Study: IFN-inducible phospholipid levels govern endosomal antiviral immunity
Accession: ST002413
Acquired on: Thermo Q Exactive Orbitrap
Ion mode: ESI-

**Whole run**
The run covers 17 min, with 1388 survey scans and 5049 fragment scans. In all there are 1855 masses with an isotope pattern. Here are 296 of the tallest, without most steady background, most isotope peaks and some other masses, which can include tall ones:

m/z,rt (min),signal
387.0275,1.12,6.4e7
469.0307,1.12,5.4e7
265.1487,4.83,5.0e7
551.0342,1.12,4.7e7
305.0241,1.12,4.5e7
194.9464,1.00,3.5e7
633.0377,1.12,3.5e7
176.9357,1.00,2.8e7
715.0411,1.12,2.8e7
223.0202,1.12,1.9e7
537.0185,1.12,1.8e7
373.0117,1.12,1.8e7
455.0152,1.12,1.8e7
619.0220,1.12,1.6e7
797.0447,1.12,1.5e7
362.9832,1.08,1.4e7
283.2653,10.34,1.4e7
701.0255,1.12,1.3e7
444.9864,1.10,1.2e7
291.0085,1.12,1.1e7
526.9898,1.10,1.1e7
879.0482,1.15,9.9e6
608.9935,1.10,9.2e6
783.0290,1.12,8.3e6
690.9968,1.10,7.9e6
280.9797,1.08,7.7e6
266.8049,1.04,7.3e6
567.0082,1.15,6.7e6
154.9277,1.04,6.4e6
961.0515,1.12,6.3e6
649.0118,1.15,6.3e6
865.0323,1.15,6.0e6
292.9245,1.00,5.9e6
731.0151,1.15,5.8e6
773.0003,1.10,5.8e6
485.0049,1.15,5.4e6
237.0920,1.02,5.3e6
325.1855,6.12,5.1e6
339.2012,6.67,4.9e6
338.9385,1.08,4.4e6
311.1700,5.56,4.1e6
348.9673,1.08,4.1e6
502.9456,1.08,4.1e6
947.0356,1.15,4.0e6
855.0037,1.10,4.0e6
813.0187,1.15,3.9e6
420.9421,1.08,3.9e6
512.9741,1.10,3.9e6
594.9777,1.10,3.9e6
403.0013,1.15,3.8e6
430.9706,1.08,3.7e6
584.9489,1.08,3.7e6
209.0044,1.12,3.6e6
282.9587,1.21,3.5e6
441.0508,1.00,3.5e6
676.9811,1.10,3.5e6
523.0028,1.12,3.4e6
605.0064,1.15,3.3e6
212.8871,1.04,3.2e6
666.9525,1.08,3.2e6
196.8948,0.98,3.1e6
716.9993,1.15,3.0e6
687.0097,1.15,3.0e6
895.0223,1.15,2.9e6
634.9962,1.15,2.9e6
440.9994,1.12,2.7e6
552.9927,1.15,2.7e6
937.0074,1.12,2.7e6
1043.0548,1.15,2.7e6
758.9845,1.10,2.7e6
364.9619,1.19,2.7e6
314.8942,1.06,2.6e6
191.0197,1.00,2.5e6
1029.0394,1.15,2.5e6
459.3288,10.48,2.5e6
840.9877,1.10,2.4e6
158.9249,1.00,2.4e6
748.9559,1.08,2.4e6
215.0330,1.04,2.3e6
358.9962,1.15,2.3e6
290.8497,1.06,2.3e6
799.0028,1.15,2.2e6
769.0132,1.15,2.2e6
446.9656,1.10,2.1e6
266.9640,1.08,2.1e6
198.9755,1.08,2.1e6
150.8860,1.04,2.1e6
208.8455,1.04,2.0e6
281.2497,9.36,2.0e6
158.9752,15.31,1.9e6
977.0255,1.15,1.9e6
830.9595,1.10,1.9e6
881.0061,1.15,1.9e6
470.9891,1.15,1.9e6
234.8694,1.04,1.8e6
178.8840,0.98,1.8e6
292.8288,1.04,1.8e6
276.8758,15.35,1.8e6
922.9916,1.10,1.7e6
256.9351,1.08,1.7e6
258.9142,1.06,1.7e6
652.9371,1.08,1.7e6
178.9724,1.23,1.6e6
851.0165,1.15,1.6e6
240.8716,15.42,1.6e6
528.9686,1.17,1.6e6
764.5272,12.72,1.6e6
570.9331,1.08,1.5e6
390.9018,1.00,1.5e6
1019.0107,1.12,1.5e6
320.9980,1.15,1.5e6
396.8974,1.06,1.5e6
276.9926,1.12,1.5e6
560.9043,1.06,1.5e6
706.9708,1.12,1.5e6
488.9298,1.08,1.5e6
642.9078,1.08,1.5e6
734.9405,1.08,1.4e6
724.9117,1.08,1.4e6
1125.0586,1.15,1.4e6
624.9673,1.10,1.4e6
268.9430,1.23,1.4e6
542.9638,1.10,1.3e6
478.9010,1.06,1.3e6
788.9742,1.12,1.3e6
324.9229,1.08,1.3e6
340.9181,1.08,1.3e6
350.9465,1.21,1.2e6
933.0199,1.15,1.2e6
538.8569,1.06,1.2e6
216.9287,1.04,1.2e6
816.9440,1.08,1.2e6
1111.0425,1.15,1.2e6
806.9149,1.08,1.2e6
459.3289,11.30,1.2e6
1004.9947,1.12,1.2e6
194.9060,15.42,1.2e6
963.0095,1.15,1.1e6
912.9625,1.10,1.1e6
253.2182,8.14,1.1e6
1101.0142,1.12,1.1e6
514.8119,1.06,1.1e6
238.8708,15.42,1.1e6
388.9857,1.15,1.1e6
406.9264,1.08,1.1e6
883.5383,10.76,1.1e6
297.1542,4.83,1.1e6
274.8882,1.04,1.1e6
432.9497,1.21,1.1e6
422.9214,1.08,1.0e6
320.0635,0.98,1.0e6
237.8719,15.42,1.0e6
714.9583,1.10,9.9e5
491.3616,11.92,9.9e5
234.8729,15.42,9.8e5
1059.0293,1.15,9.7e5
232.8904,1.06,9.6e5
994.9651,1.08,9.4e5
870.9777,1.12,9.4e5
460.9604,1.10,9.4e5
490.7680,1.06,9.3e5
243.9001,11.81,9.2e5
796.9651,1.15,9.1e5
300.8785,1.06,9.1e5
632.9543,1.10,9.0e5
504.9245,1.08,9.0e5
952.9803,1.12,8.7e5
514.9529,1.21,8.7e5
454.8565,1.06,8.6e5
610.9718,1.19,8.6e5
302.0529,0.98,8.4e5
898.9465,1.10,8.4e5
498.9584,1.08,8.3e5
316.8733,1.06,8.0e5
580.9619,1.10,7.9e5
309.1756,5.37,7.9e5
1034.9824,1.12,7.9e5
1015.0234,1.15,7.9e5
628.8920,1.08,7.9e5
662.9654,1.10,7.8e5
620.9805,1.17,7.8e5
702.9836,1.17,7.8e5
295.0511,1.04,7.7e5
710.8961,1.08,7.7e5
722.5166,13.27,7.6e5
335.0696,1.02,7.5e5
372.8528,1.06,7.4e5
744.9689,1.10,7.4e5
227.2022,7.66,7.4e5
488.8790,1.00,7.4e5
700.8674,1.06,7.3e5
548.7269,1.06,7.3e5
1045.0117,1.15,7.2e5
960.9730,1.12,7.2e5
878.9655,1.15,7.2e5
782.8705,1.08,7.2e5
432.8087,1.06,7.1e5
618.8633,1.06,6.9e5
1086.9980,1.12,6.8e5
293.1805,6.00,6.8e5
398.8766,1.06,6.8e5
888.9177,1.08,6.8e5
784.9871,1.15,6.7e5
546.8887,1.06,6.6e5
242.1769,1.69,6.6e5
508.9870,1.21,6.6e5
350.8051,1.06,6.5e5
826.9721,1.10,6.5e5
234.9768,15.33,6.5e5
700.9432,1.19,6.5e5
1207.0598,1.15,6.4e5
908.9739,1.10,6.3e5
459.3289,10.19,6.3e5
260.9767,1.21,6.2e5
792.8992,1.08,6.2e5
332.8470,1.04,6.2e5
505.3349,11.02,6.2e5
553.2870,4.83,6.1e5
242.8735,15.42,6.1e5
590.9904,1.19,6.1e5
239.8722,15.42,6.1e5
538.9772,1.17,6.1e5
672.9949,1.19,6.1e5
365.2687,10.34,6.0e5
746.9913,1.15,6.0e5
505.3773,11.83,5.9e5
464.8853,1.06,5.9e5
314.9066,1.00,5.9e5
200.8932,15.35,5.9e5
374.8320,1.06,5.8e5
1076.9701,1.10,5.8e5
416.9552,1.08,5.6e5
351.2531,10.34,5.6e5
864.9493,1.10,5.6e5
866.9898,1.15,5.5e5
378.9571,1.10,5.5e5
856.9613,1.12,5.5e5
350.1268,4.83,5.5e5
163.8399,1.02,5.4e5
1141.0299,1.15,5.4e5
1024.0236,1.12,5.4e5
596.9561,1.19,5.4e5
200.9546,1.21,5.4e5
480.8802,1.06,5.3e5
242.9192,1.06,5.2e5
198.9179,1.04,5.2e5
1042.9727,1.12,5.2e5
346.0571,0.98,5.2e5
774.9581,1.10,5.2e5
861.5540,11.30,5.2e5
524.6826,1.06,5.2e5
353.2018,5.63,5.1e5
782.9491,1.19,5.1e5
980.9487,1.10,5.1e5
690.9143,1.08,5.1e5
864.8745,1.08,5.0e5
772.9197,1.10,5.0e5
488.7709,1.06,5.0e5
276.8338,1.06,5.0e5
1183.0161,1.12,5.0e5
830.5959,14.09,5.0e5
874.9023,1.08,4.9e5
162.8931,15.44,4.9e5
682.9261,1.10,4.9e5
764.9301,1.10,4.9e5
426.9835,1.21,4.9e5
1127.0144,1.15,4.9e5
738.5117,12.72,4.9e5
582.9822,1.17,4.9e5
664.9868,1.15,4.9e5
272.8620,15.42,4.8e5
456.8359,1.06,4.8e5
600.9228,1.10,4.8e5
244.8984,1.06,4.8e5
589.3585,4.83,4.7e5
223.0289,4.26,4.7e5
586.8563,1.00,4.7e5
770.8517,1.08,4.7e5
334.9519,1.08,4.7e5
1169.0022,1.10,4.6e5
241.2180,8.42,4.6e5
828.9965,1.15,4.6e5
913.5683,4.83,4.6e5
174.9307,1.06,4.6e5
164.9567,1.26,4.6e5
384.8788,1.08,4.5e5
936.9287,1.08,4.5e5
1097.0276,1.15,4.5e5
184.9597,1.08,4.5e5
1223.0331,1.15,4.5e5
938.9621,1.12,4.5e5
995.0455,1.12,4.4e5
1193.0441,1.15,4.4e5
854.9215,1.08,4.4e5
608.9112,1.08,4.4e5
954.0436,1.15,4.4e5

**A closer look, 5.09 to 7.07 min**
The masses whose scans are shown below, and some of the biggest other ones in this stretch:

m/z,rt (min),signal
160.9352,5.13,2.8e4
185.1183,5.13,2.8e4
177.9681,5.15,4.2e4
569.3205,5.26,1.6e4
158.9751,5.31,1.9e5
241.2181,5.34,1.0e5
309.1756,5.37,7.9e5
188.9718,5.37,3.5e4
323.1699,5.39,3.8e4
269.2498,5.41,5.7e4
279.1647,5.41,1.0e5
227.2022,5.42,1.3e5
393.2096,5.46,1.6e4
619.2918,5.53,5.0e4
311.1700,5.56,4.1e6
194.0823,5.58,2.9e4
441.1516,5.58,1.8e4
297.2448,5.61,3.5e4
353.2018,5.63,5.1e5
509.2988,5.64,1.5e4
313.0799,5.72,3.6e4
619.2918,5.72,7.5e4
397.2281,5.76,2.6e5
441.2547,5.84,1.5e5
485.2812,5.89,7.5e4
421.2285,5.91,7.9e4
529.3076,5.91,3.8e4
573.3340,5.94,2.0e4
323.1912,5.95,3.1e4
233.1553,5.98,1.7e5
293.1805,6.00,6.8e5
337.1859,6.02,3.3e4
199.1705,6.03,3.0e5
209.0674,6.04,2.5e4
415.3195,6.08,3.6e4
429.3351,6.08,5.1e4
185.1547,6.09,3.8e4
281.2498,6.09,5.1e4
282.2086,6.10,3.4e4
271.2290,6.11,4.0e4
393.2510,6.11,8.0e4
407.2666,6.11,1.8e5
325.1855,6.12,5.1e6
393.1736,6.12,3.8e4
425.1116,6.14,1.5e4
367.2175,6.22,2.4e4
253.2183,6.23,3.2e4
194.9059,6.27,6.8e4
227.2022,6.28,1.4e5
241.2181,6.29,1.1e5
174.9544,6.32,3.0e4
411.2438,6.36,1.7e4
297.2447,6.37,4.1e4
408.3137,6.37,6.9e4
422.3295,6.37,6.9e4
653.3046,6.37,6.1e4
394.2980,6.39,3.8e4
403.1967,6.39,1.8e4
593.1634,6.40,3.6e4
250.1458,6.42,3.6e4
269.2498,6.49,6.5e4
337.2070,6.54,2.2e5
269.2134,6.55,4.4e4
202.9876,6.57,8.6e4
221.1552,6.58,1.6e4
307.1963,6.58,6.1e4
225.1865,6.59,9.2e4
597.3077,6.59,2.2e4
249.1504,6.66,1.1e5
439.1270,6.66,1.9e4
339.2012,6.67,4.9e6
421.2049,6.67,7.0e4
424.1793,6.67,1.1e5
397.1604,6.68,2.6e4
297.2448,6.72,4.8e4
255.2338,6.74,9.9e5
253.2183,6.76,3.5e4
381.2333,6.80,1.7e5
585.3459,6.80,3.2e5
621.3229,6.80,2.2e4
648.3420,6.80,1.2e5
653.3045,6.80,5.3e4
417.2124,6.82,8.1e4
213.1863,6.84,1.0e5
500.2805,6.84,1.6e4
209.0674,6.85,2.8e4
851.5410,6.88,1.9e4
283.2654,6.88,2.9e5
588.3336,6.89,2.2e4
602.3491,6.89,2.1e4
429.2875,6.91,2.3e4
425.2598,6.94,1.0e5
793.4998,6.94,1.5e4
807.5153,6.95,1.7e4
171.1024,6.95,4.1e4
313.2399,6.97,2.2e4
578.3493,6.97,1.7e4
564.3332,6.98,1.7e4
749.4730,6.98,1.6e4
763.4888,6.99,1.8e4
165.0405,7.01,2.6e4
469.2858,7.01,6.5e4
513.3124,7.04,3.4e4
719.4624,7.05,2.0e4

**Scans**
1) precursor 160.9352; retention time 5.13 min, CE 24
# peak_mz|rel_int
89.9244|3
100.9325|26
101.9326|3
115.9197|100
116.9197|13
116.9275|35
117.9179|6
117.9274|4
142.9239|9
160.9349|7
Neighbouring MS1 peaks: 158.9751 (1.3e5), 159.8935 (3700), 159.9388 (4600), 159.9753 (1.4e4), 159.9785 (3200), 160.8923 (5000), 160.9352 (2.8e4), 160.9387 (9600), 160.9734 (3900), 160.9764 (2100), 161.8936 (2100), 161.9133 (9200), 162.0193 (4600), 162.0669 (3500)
Reads as inorganic or metal-containing ion.

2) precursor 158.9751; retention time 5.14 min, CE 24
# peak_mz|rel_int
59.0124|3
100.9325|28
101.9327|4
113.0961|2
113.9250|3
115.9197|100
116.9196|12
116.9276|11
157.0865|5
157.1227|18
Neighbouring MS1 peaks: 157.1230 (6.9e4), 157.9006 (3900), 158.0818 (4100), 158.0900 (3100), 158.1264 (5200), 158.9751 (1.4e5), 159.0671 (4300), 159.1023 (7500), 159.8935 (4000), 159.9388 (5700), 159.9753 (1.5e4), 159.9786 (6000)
Reads as inorganic or metal-containing ion.

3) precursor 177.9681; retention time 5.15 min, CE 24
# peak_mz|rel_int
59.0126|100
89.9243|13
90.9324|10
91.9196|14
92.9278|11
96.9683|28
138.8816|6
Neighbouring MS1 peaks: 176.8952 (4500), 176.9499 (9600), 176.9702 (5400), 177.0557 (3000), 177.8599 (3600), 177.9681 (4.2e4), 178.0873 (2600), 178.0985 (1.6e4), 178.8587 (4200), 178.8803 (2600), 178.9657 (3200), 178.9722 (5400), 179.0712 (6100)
Reads as inorganic or metal-containing ion.

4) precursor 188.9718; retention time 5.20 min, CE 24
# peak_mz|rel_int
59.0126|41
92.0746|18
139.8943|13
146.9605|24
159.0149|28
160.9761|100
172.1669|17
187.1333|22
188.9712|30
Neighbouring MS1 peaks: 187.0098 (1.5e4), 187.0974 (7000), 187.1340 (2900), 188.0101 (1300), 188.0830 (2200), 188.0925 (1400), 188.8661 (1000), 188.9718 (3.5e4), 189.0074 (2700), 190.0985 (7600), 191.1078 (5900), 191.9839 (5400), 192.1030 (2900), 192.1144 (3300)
Precursor loses CO to 160.9761, C2H2O to 146.9605.

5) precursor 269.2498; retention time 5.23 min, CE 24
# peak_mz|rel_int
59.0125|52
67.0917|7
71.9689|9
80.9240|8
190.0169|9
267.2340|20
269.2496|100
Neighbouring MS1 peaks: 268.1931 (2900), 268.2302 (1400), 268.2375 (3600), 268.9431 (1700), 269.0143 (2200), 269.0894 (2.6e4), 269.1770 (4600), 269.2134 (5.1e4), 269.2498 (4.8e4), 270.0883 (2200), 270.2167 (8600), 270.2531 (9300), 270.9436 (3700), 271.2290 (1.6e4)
Ion formula probably C17H33O2-. The spectrum may be mixed.

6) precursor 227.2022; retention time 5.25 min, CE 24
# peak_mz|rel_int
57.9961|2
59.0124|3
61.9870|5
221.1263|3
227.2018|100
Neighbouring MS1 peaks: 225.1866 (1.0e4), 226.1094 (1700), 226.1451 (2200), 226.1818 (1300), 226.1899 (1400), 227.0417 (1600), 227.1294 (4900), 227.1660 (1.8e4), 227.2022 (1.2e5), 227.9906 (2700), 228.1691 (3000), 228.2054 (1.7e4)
Ion formula probably C14H27O2-. A better scan would help confirm this.

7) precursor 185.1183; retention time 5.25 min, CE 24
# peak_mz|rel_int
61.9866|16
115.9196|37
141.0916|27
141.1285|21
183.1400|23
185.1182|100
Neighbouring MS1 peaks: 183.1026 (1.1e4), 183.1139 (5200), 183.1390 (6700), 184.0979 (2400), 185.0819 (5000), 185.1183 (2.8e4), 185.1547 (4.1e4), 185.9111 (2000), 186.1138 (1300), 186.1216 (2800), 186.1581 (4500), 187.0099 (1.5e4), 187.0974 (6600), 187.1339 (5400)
Ion formula probably C10H17O3-. The spectrum may be mixed.

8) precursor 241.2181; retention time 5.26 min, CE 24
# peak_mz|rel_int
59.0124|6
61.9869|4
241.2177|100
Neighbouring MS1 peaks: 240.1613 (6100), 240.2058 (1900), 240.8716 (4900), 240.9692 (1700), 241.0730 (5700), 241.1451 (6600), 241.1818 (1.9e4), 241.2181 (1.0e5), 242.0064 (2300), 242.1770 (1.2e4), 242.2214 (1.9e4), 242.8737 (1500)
Composition C15H29O2-; not identified further. A better scan would help confirm this.

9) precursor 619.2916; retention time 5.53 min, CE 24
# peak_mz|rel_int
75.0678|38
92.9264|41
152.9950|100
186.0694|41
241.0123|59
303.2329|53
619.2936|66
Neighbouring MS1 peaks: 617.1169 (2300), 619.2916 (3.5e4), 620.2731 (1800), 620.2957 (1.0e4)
lysophosphatidylinositol; LPI 20:4; C29H49O12P; [M-H]-.
Peak assignments:
- 152.9950 C3H6O5P-
- 186.0694 C12H10O2-•
- 241.0123 C6H10O8P-
- 303.2329 C20H31O2-
- 619.2936 precursor

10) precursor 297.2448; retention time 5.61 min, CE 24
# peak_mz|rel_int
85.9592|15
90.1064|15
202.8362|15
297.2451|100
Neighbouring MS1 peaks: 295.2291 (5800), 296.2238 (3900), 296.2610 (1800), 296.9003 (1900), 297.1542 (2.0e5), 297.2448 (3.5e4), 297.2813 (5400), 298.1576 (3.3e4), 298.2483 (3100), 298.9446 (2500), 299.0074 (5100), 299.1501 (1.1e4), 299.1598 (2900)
Ion formula probably C18H33O3-. The spectrum may be mixed.

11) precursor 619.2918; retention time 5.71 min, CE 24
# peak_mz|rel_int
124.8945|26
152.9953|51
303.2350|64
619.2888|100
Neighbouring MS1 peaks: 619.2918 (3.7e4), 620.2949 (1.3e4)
C29H48O12P-; most likely C29H49O12P as [M-H]-. No structure assigned.

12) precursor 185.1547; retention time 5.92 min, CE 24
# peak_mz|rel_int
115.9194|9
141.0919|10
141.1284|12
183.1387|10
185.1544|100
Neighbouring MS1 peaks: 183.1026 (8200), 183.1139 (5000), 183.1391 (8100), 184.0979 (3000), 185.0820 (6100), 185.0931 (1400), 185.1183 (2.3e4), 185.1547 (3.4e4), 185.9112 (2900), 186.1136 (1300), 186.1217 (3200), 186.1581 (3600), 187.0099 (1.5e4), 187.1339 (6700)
Ion formula probably C11H21O2-.
Peak assignments:
- 141.0919 C8H13O2- loss of C3H8
- 141.1284 C9H17O- loss of C2H4O
- 185.1544 precursor

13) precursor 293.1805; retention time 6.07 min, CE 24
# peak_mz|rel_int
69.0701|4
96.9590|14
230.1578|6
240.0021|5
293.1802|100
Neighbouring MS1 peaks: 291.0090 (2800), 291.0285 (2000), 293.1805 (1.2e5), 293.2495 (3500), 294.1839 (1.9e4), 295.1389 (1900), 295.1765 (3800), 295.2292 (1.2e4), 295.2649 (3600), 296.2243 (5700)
C14H29O4S-; most likely C14H30O4S as [M-H]-. No structure assigned.

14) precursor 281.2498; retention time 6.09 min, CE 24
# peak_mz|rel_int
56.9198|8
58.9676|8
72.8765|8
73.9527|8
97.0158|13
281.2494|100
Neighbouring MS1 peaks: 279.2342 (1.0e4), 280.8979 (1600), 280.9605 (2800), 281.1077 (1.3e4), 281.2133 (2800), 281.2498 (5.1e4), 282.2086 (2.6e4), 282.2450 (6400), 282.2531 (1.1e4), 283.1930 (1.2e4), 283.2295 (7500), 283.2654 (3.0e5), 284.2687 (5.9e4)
Ion formula probably C18H33O2-.

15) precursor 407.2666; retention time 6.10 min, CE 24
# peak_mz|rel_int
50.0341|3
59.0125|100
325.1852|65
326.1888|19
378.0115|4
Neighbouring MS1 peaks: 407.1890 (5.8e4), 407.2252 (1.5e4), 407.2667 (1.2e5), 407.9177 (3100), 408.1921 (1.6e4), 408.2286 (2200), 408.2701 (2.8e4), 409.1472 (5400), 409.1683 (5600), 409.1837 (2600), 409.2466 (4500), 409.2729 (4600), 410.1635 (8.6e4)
Composition C20H39O8-; not identified further. A better scan would help confirm this.

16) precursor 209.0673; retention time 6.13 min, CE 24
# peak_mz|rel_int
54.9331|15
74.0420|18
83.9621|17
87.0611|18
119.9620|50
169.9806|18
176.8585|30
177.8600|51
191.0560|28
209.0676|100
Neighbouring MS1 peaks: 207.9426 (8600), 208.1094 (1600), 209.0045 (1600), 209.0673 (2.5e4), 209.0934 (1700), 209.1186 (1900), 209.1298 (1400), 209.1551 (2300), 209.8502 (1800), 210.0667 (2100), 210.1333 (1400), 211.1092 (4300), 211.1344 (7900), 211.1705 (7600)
Reads as inorganic or metal-containing ion. A better scan would help confirm this.

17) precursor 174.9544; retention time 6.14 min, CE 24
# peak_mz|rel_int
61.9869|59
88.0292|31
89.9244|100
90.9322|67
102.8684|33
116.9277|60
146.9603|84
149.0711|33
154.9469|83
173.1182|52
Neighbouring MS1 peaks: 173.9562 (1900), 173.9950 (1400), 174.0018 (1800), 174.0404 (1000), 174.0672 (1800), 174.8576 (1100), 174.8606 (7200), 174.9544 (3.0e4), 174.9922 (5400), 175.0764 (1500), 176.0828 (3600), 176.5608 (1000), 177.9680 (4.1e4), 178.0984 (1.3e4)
Reads as inorganic or metal-containing ion.

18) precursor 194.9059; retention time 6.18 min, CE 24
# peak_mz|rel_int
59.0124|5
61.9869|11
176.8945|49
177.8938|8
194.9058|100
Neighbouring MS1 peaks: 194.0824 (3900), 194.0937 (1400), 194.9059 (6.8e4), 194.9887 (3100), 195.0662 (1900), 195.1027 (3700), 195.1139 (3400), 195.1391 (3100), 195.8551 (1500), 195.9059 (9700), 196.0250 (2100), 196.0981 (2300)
Reads as inorganic or metal-containing ion.

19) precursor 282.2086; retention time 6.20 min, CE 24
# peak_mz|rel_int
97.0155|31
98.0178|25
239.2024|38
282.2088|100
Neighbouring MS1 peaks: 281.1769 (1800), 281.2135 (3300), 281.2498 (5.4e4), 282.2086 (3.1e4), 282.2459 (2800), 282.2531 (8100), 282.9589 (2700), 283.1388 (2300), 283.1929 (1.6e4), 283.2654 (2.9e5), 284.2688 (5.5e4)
Ion formula probably C16H28NO3-.

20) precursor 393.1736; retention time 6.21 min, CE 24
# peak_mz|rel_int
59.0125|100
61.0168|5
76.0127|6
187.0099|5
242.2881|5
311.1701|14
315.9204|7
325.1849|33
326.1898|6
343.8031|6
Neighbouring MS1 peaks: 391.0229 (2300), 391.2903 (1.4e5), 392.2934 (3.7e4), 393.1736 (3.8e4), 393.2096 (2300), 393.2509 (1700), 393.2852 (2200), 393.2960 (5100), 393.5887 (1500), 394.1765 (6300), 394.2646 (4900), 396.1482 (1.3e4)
Ion formula probably C19H30NaO5S-. This ion alone may not settle the call.

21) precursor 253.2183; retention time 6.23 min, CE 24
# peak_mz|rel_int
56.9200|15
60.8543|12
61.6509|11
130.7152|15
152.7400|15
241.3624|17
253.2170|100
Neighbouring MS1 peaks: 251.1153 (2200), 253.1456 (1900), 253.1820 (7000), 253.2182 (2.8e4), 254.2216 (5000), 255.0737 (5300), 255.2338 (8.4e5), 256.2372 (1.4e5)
Ion formula probably C16H29O2-. A better scan would help confirm this.

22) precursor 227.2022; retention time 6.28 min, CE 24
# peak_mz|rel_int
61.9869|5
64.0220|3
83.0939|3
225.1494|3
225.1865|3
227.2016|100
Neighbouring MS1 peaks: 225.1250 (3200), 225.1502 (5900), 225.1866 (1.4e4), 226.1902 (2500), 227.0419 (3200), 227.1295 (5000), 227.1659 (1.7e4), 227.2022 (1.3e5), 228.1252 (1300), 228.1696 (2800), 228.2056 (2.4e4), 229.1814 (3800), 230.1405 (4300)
Composition C14H27O2-; not identified further. A better scan would help confirm this.

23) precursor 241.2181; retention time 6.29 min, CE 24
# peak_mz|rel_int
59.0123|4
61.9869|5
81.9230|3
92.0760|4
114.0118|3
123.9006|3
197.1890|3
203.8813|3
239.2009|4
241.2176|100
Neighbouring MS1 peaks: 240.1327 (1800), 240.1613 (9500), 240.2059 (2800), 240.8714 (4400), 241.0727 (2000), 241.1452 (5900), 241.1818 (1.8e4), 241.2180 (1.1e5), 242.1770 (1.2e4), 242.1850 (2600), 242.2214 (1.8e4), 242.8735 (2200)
Ion formula probably C15H29O2-. A better scan would help confirm this.

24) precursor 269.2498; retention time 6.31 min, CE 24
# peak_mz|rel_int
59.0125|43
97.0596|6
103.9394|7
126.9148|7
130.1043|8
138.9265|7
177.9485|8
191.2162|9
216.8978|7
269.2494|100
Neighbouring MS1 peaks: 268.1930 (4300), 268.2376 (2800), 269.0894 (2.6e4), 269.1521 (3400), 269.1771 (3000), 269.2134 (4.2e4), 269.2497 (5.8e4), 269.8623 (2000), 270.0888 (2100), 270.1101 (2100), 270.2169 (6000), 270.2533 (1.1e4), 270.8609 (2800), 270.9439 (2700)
Composition C17H33O2-; not identified further. A better scan would help confirm this. The spectrum may be mixed.

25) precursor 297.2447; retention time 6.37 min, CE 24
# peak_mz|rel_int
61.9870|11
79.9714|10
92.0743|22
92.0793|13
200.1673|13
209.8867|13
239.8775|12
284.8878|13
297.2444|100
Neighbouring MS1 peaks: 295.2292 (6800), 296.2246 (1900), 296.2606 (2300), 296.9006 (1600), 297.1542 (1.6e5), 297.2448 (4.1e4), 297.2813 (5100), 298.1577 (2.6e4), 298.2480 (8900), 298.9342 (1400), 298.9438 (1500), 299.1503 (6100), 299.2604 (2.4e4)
Ion formula probably C18H33O3-. A better scan would help confirm this. The spectrum may be mixed.

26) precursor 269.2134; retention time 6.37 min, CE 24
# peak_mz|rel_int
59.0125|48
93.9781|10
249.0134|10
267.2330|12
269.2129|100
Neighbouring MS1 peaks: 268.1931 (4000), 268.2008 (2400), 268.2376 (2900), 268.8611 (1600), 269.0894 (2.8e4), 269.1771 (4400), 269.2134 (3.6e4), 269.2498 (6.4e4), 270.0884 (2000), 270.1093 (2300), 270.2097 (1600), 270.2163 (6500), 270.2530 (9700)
Ion formula probably C16H29O3-. The spectrum may be mixed.

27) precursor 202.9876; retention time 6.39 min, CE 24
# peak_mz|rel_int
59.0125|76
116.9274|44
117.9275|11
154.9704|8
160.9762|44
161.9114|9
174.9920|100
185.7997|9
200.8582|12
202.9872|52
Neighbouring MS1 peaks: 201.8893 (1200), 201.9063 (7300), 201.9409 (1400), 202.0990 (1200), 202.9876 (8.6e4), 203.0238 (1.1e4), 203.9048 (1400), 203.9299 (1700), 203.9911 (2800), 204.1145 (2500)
Precursor loses CO to 174.9920, C2H2O to 160.9762.

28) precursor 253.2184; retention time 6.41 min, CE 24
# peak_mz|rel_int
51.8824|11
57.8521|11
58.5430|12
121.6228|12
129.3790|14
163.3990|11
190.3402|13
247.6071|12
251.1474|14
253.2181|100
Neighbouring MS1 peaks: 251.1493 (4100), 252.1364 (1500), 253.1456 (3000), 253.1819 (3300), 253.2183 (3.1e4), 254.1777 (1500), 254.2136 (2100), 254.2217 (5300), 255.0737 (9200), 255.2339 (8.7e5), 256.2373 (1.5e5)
Ion formula probably C16H29O2-. A better scan would help confirm this. Some main peaks are unassigned, so the spectrum may be mixed.

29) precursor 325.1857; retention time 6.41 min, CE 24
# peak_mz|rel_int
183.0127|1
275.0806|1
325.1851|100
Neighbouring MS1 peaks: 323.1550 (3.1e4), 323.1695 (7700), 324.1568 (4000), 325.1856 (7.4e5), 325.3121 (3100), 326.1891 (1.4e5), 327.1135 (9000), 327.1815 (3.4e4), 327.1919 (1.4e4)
C18H29O3S-; most likely C18H30O3S as [M-H]-. No structure assigned. A better scan would help confirm this.
Peak assignments:
- 183.0127 C8H7O3S-
- 325.1851 precursor
Chance of each structure for C18H30O3S [M-H]-:
- 4-dodecan-3-ylbenzenesulfonic acid, CCCCCCCCCC(CC)c1ccc(S(=O)(=O)O)cc1, p=13%
- 4-dodecan-6-ylbenzenesulfonic acid, CCCCCCC(CCCCC)c1ccc(S(=O)(=O)O)cc1, p=6%
- Dodecylbenzenesulfonic acid, CCCCCCCCCCCCc1ccc(S(=O)(=O)O)cc1, p=4%
- 2-dodecylbenzenesulfonic acid, CCCCCCCCCCCCc1ccccc1S(=O)(=O)O, p=4%
- 4-dodecan-2-ylbenzenesulfonic acid, CCCCCCCCCCC(C)c1ccc(S(=O)(=O)O)cc1, p=4%
- other, p=69%

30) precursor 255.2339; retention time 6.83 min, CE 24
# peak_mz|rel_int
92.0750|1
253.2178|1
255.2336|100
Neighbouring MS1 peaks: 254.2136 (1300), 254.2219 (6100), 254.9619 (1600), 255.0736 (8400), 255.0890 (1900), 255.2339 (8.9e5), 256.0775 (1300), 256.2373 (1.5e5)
C16H31O2-; most likely C16H32O2 as [M-H]-. No structure assigned.

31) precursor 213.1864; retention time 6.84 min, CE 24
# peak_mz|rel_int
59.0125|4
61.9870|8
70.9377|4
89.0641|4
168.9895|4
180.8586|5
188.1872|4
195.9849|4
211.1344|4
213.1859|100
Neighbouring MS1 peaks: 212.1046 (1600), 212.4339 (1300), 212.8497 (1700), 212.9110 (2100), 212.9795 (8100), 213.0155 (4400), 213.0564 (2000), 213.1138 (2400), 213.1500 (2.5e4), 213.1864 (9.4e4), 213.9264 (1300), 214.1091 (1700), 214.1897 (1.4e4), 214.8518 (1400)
Ion formula probably C13H25O2-. A better scan would help confirm this.

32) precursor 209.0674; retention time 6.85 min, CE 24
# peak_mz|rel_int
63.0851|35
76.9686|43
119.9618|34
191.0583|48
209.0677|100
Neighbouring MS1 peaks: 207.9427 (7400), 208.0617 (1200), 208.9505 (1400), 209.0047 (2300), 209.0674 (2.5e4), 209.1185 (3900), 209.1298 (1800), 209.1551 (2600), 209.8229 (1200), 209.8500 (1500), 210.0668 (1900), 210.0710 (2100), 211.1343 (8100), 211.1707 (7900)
Reads as inorganic or metal-containing ion. A better scan would help confirm this.

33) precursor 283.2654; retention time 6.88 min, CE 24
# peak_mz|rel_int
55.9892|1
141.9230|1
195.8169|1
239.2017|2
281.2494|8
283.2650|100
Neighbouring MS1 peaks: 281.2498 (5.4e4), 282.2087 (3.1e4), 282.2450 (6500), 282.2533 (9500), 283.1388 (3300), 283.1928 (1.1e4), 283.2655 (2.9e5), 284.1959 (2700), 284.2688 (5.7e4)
C18H35O2-; most likely C18H36O2 as [M-H]-. No structure assigned.

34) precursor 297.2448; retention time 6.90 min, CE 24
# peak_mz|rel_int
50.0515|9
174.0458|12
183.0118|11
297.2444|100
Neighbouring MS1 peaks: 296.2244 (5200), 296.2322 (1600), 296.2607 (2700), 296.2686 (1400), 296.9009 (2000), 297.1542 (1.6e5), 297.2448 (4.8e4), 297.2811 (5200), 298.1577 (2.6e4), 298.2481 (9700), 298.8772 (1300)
Ion formula probably C18H33O3-. The spectrum may be mixed.

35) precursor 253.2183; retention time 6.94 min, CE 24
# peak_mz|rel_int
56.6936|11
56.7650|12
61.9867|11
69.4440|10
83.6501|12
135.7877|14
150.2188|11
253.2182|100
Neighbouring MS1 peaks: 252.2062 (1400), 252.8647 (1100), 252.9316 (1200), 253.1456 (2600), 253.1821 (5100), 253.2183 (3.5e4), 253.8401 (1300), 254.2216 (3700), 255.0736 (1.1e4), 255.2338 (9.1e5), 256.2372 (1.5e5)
Ion formula probably C16H29O2-. A better scan would help confirm this.

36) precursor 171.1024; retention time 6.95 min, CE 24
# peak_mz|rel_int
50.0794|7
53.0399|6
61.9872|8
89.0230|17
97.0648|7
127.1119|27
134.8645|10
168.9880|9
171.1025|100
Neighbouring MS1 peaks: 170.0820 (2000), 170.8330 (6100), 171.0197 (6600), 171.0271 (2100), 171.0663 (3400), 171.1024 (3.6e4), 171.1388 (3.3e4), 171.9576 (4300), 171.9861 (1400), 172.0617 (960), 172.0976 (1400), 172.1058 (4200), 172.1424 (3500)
Precursor loses CO2 to 127.1119. The spectrum may be mixed.

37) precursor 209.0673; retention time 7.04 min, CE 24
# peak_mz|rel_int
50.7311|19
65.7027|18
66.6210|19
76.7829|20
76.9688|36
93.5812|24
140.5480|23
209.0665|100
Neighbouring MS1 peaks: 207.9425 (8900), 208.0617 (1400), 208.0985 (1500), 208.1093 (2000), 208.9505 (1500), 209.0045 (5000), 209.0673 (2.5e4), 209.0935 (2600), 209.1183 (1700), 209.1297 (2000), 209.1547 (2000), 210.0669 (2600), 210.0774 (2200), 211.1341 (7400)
Reads as inorganic or metal-containing ion. A better scan would help confirm this.

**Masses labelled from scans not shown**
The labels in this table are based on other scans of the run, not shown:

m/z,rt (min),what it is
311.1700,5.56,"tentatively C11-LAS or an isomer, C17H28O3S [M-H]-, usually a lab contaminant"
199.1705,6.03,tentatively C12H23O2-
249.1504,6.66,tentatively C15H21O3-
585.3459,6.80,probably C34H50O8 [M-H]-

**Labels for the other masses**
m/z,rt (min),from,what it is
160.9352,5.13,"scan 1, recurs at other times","probably an inorganic or metal-containing ion (perhaps background, or a peak's tail)"
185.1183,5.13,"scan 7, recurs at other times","tentatively C10H17O3- (the spectrum may be mixed) (perhaps background, or a peak's tail)"
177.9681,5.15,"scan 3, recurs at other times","probably an inorganic or metal-containing ion (perhaps background, or a peak's tail)"
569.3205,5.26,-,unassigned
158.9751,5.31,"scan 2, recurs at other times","probably an inorganic or metal-containing ion (perhaps background, or a peak's tail)"
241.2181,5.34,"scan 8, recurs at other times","probably C15H29O2- (perhaps background, or a peak's tail)"
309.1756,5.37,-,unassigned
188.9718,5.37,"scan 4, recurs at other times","unassigned (perhaps background, or a peak's tail)"
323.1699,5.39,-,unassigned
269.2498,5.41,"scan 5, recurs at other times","tentatively C17H33O2- (the spectrum may be mixed) (perhaps background, or a peak's tail)"
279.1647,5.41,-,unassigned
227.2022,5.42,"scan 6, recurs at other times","tentatively C14H27O2- (perhaps background, or a peak's tail)"
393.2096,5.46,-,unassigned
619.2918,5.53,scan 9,"LPI 20:4, C29H49O12P [M-H]-"
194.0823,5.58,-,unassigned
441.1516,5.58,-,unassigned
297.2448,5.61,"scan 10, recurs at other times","tentatively C18H33O3- (the spectrum may be mixed) (perhaps background, or a peak's tail)"
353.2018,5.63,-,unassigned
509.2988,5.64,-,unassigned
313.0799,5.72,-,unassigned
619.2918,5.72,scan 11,probably C29H49O12P [M-H]-
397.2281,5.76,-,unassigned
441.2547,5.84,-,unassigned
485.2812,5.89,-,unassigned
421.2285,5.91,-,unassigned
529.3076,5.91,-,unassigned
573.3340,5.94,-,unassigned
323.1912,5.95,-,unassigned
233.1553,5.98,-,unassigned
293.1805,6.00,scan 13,probably C14H30O4S [M-H]-
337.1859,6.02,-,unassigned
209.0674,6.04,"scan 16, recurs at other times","probably an inorganic or metal-containing ion (perhaps background, or a peak's tail)"
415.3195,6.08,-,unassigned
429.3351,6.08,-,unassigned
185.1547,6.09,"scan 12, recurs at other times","tentatively C11H21O2- (perhaps background, or a peak's tail)"
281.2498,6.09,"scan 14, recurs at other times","tentatively C18H33O2- (perhaps background, or a peak's tail)"
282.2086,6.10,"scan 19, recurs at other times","tentatively C16H28NO3- (perhaps background, or a peak's tail)"
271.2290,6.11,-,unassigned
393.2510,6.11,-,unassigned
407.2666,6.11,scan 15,probably C20H39O8-
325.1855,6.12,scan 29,probably C18H30O3S [M-H]-
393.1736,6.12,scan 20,tentatively C19H30NaO5S-
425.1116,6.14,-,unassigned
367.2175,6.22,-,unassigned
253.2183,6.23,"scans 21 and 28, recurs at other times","tentatively C16H29O2- (perhaps background, or a peak's tail)"
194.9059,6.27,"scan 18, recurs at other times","probably an inorganic or metal-containing ion (perhaps background, or a peak's tail)"
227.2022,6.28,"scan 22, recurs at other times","probably C14H27O2- (perhaps background, or a peak's tail)"
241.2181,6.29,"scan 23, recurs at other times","tentatively C15H29O2- (perhaps background, or a peak's tail)"
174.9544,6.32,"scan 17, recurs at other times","probably an inorganic or metal-containing ion (perhaps background, or a peak's tail)"
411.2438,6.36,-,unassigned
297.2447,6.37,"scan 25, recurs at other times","tentatively C18H33O3- (the spectrum may be mixed) (perhaps background, or a peak's tail)"
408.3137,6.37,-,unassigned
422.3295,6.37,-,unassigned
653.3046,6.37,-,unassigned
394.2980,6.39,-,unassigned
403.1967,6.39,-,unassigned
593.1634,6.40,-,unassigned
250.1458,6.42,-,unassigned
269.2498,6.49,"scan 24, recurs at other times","probably C17H33O2- (the spectrum may be mixed) (perhaps background, or a peak's tail)"
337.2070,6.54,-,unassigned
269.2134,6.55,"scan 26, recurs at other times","tentatively C16H29O3- (the spectrum may be mixed) (perhaps background, or a peak's tail)"
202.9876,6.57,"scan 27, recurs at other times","unassigned (perhaps background, or a peak's tail)"
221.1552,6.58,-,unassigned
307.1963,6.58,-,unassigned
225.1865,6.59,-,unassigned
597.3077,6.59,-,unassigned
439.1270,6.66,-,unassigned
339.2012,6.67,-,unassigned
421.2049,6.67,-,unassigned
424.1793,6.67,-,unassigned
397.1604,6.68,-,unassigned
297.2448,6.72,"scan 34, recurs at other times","tentatively C18H33O3- (the spectrum may be mixed) (perhaps background, or a peak's tail)"
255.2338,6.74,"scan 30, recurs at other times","probably C16H32O2 [M-H]- (perhaps background, or a peak's tail)"
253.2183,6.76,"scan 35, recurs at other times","tentatively C16H29O2- (perhaps background, or a peak's tail)"
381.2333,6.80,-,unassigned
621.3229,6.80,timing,probably [M+Cl]- of the molecule that gives 585.3459 (C34H50O8)
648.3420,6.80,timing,probably [M+NO3]- of the molecule that gives 585.3459 (C34H50O8)
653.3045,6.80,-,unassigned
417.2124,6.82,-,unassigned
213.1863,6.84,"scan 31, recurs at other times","tentatively C13H25O2- (perhaps background, or a peak's tail)"
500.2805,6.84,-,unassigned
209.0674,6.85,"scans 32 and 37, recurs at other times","probably an inorganic or metal-containing ion (perhaps background, or a peak's tail)"
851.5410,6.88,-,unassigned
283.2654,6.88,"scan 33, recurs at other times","probably C18H36O2 [M-H]- (perhaps background, or a peak's tail)"
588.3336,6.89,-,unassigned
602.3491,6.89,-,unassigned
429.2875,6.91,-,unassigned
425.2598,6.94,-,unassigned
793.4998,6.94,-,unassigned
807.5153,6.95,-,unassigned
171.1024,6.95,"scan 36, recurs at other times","unassigned (perhaps background, or a peak's tail)"
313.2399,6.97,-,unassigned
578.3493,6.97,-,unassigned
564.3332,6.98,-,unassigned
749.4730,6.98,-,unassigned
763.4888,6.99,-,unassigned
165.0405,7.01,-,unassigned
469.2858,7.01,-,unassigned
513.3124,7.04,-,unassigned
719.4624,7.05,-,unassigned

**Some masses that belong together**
- At 6.80 min, 3 masses probably come from one molecule, C34H50O8: 585.3459 [M-H]-, 621.3229 [M+Cl]- and 648.3420 [M+NO3]-.